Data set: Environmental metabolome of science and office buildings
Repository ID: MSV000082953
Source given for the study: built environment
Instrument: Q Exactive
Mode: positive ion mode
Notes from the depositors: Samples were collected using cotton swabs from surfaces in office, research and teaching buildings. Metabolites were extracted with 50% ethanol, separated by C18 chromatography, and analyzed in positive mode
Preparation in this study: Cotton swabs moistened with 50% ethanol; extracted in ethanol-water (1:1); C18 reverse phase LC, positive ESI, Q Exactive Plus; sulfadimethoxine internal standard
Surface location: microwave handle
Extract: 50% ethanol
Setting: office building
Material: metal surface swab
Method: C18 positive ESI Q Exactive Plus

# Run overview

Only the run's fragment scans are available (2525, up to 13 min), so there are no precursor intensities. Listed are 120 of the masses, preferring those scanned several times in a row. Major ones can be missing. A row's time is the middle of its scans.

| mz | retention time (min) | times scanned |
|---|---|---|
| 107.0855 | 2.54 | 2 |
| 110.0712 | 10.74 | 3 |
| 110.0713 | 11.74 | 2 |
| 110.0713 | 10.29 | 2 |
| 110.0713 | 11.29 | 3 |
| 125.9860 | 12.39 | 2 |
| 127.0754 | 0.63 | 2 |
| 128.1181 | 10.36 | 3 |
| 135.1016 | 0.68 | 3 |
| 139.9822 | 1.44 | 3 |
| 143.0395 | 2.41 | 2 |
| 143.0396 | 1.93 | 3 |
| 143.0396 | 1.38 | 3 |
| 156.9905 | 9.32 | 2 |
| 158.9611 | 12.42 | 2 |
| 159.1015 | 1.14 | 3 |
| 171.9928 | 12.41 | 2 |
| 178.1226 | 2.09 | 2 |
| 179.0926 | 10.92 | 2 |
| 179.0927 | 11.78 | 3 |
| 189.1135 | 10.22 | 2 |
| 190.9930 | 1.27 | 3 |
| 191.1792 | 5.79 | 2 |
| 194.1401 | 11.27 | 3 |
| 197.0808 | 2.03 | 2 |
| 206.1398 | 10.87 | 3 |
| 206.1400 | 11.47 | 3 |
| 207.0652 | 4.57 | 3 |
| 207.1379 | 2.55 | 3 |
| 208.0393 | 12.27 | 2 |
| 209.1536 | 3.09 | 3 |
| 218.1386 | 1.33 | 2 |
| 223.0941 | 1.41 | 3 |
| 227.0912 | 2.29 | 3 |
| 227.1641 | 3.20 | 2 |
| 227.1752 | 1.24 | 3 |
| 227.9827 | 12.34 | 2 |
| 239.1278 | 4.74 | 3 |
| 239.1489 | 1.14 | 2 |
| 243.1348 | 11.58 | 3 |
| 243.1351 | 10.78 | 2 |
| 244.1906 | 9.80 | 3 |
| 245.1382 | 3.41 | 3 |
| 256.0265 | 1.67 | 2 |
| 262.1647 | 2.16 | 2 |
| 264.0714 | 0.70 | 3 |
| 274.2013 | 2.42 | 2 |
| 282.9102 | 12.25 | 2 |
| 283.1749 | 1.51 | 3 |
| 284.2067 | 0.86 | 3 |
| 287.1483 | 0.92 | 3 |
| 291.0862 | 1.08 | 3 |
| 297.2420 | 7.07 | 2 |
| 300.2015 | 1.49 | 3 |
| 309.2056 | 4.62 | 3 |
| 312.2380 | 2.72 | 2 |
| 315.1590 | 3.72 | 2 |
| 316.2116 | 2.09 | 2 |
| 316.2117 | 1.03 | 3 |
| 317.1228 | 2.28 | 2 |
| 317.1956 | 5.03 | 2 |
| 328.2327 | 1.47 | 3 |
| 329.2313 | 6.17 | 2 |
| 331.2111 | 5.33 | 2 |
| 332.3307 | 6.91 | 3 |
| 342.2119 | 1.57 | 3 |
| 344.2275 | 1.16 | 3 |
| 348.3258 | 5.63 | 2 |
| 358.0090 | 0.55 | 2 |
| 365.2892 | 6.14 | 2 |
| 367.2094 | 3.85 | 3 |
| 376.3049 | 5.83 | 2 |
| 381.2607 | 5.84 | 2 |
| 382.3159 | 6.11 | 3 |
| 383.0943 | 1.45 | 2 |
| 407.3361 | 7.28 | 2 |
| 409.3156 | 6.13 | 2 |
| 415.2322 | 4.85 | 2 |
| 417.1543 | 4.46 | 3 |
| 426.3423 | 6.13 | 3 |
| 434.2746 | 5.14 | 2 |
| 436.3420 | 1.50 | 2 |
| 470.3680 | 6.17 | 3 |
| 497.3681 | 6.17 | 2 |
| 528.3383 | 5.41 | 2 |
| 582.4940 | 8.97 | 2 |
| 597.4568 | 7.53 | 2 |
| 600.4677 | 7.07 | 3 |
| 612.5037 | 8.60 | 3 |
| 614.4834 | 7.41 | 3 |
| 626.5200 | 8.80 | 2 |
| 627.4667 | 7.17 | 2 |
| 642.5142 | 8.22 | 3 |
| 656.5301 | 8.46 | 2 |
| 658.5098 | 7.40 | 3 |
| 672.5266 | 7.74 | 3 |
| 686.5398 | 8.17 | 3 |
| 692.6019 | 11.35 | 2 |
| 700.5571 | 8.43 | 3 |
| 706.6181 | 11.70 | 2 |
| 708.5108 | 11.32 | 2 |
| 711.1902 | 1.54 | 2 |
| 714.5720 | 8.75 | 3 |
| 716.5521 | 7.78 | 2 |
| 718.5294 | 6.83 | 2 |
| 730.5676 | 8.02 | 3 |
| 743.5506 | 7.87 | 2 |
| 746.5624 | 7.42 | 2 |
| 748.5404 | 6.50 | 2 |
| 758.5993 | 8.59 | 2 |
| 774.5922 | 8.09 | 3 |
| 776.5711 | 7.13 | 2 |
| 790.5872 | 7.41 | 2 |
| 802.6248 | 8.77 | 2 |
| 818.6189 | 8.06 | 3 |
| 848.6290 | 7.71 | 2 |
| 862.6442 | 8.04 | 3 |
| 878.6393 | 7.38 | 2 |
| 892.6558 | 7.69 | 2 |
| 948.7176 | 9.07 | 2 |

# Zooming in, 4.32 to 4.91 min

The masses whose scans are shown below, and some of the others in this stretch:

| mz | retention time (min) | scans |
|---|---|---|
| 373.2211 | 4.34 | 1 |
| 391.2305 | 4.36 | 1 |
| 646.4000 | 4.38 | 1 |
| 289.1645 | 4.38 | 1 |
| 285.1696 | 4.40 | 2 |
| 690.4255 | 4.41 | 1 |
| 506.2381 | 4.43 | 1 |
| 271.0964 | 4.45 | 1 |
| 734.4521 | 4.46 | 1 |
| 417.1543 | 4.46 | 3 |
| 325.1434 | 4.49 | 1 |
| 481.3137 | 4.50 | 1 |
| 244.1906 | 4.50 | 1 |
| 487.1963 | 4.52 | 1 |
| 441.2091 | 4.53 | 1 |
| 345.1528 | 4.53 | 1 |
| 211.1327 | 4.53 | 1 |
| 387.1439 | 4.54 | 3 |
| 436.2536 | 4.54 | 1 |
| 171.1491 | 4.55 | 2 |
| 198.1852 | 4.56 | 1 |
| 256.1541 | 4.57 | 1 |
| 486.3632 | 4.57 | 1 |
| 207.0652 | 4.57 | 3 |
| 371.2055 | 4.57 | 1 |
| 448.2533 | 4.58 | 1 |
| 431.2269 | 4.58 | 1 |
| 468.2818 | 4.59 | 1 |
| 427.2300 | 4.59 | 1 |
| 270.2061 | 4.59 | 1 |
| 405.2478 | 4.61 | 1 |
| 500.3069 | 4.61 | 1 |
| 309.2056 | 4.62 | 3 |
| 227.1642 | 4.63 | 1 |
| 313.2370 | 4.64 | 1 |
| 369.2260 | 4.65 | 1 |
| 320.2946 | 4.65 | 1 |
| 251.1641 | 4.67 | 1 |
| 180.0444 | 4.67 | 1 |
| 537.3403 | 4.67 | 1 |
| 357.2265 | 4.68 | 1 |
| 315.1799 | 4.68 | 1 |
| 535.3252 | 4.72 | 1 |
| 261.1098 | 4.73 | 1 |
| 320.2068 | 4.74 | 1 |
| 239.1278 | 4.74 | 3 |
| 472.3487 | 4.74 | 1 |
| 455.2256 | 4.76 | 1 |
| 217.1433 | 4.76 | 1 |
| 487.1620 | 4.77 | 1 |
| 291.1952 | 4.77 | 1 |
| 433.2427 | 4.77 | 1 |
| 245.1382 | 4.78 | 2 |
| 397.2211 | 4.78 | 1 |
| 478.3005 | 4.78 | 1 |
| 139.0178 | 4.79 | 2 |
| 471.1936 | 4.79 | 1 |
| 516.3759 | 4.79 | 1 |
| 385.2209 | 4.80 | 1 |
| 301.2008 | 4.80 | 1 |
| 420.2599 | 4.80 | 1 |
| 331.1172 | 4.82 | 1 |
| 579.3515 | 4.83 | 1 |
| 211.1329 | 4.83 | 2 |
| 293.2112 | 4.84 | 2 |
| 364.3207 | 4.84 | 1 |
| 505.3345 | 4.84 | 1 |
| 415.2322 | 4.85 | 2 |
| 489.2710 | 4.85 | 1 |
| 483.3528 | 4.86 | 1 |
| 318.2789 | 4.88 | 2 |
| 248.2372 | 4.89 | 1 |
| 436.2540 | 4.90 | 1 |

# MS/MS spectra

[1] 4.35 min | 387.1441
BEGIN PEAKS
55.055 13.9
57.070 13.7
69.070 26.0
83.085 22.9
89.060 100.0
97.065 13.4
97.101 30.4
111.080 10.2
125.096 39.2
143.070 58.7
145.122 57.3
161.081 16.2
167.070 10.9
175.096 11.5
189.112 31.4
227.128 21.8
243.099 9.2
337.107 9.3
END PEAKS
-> Likely formula C21H22O7 ([M+H]+, ion C21H23O7+). (p = 0.80)

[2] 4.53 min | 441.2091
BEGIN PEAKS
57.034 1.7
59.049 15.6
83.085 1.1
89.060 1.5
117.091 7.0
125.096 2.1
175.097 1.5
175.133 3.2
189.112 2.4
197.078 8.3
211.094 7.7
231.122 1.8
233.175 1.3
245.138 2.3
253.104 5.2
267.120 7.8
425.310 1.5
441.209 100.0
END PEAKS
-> Likely formula C20H34O9 ([M+Na]+, ion C20H34NaO9+). (p = 0.94)

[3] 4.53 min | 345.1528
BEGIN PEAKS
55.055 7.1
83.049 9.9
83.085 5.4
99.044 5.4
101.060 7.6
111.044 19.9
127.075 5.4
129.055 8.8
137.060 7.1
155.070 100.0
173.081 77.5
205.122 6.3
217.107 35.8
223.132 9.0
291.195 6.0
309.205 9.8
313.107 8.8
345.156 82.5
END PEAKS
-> Composition C16H25O8+; not identified further. (p = 0.99)

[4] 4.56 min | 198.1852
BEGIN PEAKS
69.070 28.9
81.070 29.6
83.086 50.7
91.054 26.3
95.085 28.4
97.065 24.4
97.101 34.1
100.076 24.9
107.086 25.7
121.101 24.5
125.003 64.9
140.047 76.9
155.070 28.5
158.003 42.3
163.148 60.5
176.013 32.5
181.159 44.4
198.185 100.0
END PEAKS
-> Composition C12H24NO+; not identified further. (p = 0.99)

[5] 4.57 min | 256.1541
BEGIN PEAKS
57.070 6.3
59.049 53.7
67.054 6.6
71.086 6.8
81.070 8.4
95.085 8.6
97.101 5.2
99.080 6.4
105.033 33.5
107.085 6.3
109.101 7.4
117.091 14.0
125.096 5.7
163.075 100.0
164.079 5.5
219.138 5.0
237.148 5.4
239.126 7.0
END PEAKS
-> Composition C13H22NO4+; not identified further. (p = 1.00) Class: Benzene and substituted derivatives.

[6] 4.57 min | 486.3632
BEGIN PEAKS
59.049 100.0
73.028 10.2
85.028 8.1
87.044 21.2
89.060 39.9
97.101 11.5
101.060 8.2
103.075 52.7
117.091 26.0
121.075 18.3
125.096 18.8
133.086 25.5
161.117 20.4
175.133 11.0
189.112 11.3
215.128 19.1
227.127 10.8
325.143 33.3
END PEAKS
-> Likely formula C23H48O9 ([M+NH4]+, ion C23H52NO9+). (p = 0.89). Class: Organooxygen compounds. This scan alone may not settle the call.
Chance of each structure for C23H48O9 [M+NH4]+: 0.07 CC(O)COC(C)COC(C)COC(C)COC(C)COC(C)COC(C)COCCO (in silico); 0.03 CC(CO)OCC(C)OCC(C)OCC(C)OCC(C)OCC(C)OCC(C)OCCO (in silico); 0.90 none of these

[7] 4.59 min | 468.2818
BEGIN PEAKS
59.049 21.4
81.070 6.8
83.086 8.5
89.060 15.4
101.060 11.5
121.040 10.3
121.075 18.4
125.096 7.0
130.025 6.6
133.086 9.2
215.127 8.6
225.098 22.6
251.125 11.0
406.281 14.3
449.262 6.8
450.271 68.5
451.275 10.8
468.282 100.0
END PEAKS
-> Mass differences fit H2O to 450.271. Small ions: 133.086 C6H13O3+, 101.060 C5H9O2+, 89.060 C4H9O2+, 83.086 C6H11+, 59.049 C3H7O+. Possible markers: 89.060 (polyethylene glycol unit).

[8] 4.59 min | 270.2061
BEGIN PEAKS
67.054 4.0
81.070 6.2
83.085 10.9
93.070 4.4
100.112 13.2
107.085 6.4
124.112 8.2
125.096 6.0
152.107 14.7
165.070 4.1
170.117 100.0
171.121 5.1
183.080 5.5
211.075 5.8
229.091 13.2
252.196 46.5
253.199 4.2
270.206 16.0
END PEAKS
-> Likely formula C15H27NO3 ([M+H]+, ion C15H28NO3+). (p = 0.94)

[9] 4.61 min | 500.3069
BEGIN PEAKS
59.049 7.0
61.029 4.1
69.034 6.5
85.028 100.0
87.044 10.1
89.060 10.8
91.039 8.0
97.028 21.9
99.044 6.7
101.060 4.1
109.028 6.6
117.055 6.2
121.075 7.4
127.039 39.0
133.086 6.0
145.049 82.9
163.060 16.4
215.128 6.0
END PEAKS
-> Likely formula C22H42O11 ([M+NH4]+, ion C22H46NO11+). (p = 0.97). Class: Fatty Acyls.
Chance of each structure for C22H42O11 [M+NH4]+: 0.09 decyl beta-maltopyranoside, CCCCCCCCCCOC1OC(CO)C(OC2OC(CO)C(O)C(O)C2O)C(O)C1O; 0.07 CCCCCCCCCCOC1OC(CO)C(O)C(O)C1OC1OC(CO)C(O)C(O)C1O; 0.84 none of these

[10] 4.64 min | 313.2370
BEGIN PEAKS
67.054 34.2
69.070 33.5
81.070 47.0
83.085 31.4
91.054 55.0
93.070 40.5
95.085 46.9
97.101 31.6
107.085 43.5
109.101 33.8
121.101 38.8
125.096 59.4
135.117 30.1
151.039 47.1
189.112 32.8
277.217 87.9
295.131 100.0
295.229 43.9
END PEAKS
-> Likely formula C18H32O4 ([M+H]+, ion C18H33O4+). (p = 0.72)

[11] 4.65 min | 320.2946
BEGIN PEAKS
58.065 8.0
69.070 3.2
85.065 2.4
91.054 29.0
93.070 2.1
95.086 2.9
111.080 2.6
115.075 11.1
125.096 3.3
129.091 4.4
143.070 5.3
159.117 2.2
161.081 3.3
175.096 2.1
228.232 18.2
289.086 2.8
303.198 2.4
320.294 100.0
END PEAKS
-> Likely formula C21H38NO ([M]+, ion C21H38NO+). (p = 0.88) Class: Benzene and substituted derivatives.

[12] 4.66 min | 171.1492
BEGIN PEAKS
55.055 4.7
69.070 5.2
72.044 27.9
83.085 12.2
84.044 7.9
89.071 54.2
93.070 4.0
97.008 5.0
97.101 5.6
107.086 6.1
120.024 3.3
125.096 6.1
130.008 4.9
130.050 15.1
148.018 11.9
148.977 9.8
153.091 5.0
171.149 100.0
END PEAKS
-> Likely formula C9H18N2O ([M+H]+, ion C9H19N2O+). (p = 0.89).
Chance of each structure for C9H18N2O [M+H]+: 0.14 3-Cyclohexyl-1,1-dimethylurea, CN(C)C(=O)NC1CCCCC1; 0.86 none of these

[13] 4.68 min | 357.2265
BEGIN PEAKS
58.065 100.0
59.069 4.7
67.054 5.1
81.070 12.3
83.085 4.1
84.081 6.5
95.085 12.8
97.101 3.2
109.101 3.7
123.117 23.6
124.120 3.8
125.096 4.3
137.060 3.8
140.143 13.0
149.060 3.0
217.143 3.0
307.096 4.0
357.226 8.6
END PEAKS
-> Composition C19H33O6+; not identified further. This scan alone may not settle the call.

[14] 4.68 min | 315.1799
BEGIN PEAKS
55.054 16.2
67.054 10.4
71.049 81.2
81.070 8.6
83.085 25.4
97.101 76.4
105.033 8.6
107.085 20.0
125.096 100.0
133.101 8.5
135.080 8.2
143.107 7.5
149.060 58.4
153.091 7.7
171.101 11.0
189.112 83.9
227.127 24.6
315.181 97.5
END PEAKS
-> Best ion formula, uncertain: C16H27O6+. (p = 0.68)

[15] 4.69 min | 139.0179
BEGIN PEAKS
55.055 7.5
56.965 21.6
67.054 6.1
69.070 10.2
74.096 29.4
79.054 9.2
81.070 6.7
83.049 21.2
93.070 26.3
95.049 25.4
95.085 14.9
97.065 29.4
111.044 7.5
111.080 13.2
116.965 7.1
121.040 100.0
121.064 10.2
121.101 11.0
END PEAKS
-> Small ions: 55.055 C4H7+.

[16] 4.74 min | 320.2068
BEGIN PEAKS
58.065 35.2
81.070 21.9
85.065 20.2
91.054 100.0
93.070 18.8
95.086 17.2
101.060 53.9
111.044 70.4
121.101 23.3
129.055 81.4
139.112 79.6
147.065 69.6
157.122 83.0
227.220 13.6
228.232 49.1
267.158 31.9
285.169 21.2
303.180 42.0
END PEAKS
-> Composition C15H30NO6+; not identified further. (p = 1.00)

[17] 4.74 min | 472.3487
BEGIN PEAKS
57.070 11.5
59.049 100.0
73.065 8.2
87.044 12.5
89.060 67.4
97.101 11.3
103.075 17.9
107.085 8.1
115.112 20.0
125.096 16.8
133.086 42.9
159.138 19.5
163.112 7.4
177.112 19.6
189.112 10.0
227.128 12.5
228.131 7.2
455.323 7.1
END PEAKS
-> Likely formula C22H46O9 ([M+NH4]+, ion C22H50NO9+). (p = 0.92) Class: Organooxygen compounds.

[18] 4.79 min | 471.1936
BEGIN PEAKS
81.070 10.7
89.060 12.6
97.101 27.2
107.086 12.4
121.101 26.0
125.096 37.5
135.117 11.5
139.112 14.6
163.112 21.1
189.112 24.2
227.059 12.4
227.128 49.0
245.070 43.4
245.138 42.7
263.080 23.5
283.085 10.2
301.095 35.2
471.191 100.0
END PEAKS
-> Small ions: 163.112 C11H15O+, 139.112 C9H15O+, 125.096 C8H13O+, 121.101 C9H13+, 97.101 C7H13+.

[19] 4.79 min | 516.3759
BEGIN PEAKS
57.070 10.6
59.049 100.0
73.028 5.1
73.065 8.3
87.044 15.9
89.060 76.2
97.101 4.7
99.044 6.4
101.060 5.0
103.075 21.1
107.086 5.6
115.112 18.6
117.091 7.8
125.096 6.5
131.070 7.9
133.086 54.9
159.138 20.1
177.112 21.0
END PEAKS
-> Likely formula C24H50O10 ([M+NH4]+, ion C24H54NO10+). (p = 0.92) Class: Organooxygen compounds.

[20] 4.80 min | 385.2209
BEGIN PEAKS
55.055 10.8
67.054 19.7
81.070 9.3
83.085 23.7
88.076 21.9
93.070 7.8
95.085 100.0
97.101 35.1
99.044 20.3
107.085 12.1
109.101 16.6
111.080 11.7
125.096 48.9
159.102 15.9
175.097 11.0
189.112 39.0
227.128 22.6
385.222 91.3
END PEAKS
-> Best ion formula, uncertain: C20H33O7+. This ion alone may not settle the call. (p = 0.84)

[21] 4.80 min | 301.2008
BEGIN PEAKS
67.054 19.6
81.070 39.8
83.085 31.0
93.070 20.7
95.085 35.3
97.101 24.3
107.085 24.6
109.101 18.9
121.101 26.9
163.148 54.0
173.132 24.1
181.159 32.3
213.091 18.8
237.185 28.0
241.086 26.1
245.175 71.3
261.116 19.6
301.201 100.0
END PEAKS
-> Best ion formula, uncertain: C16H29O5+. (p = 0.81).
Chance of each structure for C16H28O5 [M+H]+: 0.08 13-(oxiran-2-ylmethoxy)-13-oxotridecanoic acid, O=C(O)CCCCCCCCCCCC(=O)OCC1CO1; 0.06 3-hydroxy-1,5-dioxacyclooctadecane-6,18-dione, O=C1CCCCCCCCCCCC(=O)OCC(O)CO1; 0.03 O=C1CCCCCCCCCCCC(=O)OC(CO)CO1 (in silico); 0.83 none of these

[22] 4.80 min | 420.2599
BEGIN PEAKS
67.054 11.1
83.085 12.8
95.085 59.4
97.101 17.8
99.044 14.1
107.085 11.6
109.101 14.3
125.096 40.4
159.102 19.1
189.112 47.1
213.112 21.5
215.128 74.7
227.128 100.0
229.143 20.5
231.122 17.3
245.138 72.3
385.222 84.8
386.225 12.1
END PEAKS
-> Best ion formula, uncertain: C20H38NO8+.

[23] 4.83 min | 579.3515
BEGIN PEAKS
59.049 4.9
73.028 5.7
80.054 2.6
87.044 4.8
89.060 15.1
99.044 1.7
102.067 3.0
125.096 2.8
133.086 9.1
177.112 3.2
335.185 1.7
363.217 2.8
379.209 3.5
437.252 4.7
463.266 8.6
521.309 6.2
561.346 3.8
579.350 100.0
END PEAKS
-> Small ions: 133.086 C6H13O3+, 89.060 C4H9O2+, 87.044 C4H7O2+, 73.028 C3H5O2+, 59.049 C3H7O+. Possible markers: 133.086 (polyethylene glycol unit), 89.060 (polyethylene glycol unit).

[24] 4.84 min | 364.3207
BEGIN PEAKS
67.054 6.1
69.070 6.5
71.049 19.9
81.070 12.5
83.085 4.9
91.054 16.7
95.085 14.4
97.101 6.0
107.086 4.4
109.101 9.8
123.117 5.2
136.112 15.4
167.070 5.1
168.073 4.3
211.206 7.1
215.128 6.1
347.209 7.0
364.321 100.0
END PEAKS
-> Composition C23H42NO2+; not identified further. (p = 0.96) Class: Benzene and substituted derivatives. This scan alone may not settle the call.

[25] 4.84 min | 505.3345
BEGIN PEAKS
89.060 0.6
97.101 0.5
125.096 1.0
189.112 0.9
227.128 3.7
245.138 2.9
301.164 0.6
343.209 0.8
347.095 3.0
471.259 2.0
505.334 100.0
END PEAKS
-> Likely PPG (8), CC(O)COC(C)COC(C)COC(C)COC(C)COC(C)COC(C)COC(C)CO (C24H50O9, [M+Na]+). (p = 0.80) Class: Organooxygen compounds. This ion alone may not settle the call.

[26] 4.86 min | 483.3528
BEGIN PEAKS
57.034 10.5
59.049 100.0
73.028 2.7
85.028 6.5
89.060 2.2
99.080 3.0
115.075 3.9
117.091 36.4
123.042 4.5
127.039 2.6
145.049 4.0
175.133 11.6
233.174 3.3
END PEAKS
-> Comes out with scan 25, and together they fit one molecule, C24H50O9, as [M+Na]+ there and [M+H]+ here. [M+H]+, C24H50O9, CC(O)COC(C)COC(C)COC(C)COC(C)COC(C)COC(C)COC(C)CO, PPG (8) [level 2]. Class: Organic oxygen compounds > Organooxygen compounds.

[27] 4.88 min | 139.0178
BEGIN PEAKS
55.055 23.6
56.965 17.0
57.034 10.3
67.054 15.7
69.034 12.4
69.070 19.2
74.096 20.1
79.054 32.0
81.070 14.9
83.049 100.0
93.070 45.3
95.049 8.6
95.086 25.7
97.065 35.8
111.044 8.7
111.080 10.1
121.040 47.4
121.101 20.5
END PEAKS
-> Small ions: 57.034 C3H5O+, 55.055 C4H7+.

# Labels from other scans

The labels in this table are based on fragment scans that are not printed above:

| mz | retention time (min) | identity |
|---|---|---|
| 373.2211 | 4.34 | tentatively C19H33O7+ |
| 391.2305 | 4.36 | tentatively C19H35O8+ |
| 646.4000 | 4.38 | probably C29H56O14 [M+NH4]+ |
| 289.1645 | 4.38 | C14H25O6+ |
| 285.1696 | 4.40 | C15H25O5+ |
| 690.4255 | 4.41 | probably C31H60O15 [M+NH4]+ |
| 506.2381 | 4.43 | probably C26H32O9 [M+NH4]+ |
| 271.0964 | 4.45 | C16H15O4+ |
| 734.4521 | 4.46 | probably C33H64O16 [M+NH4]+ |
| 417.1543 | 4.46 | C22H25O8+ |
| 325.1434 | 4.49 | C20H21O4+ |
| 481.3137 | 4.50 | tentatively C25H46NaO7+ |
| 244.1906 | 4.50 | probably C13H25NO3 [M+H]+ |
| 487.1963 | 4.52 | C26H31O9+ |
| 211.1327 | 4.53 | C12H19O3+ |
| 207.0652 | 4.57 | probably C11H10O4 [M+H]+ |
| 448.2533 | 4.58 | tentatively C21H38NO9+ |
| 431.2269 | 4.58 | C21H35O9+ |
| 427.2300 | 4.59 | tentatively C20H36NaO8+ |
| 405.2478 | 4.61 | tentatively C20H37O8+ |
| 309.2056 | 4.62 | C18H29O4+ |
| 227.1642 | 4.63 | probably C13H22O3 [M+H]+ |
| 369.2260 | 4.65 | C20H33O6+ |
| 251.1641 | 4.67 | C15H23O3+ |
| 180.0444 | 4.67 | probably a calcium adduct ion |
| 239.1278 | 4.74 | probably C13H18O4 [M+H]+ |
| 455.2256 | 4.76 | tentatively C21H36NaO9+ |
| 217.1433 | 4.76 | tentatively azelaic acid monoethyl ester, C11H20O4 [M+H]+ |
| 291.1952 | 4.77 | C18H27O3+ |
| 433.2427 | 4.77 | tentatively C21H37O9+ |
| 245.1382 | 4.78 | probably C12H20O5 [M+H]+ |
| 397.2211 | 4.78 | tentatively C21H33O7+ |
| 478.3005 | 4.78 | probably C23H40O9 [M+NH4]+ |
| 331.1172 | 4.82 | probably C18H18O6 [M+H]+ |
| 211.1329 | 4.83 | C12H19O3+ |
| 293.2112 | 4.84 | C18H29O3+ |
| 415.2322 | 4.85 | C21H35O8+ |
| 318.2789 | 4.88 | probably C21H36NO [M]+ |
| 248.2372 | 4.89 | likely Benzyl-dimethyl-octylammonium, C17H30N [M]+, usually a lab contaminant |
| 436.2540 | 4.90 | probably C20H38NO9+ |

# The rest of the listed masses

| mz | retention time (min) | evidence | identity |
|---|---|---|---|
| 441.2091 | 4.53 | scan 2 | probably C20H34O9 [M+Na]+ |
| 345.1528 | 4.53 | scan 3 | C16H25O8+ |
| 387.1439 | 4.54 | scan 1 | probably C21H22O7 [M+H]+ |
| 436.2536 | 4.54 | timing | probably [M+NH4]+ of the molecule that gives 441.2091 (C20H34O9) |
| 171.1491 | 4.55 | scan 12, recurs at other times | probably C9H18N2O [M+H]+ (perhaps background, or a peak's tail) |
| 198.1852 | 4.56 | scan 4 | C12H24NO+ |
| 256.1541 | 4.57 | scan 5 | C13H22NO4+ |
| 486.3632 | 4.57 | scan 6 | probably C23H48O9 [M+NH4]+ |
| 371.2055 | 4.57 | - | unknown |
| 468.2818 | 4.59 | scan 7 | unknown |
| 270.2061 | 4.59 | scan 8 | probably C15H27NO3 [M+H]+ |
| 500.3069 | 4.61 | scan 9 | probably C22H42O11 [M+NH4]+ |
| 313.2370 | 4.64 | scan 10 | probably C18H32O4 [M+H]+ |
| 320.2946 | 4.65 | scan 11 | probably C21H38NO [M]+ |
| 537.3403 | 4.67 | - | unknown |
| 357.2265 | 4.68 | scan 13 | probably C19H33O6+ |
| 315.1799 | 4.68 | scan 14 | tentatively C16H27O6+ |
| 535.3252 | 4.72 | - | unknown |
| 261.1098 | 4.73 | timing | probably [M+Na]+ of the molecule that gives 239.1278 (C13H18O4) |
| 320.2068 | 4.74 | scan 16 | C15H30NO6+ |
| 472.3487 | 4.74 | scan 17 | probably C22H46O9 [M+NH4]+ |
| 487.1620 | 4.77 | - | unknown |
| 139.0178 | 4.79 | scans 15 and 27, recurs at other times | unknown (perhaps background, or a peak's tail) |
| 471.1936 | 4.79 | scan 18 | unknown |
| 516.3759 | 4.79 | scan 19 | probably C24H50O10 [M+NH4]+ |
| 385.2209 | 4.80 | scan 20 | tentatively C20H33O7+ |
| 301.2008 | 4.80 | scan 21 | tentatively C16H29O5+ |
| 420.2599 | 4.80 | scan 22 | tentatively C20H38NO8+ |
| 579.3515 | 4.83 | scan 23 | unknown |
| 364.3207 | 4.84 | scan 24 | probably C23H42NO2+ |
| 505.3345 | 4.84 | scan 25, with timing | probably [M+Na]+ of the molecule that gives 483.3528 (putatively PPG (8)), usually a lab contaminant |
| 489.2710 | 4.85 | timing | probably [2M+H]+ of the molecule that gives 245.1382 (C12H20O5) |
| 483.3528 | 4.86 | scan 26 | putatively PPG (8), C24H50O9 [M+H]+, usually a lab contaminant |

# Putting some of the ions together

- At 4.53 min, 2 masses probably come from one molecule, C20H34O9: 441.2091 [M+Na]+ and 436.2536 [M+NH4]+.
- At 4.74 min, 2 masses probably come from one molecule, C13H18O4: 239.1278 [M+H]+ and 261.1098 [M+Na]+.
- At 4.78 min, 2 masses probably come from one molecule, C12H20O5: 245.1382 [M+H]+ and 489.2710 [2M+H]+.
- At 4.86 min, 2 masses probably come from one molecule, putatively PPG (8) (C24H50O9), usually a lab contaminant: 483.3528 [M+H]+ and 505.3345 [M+Na]+.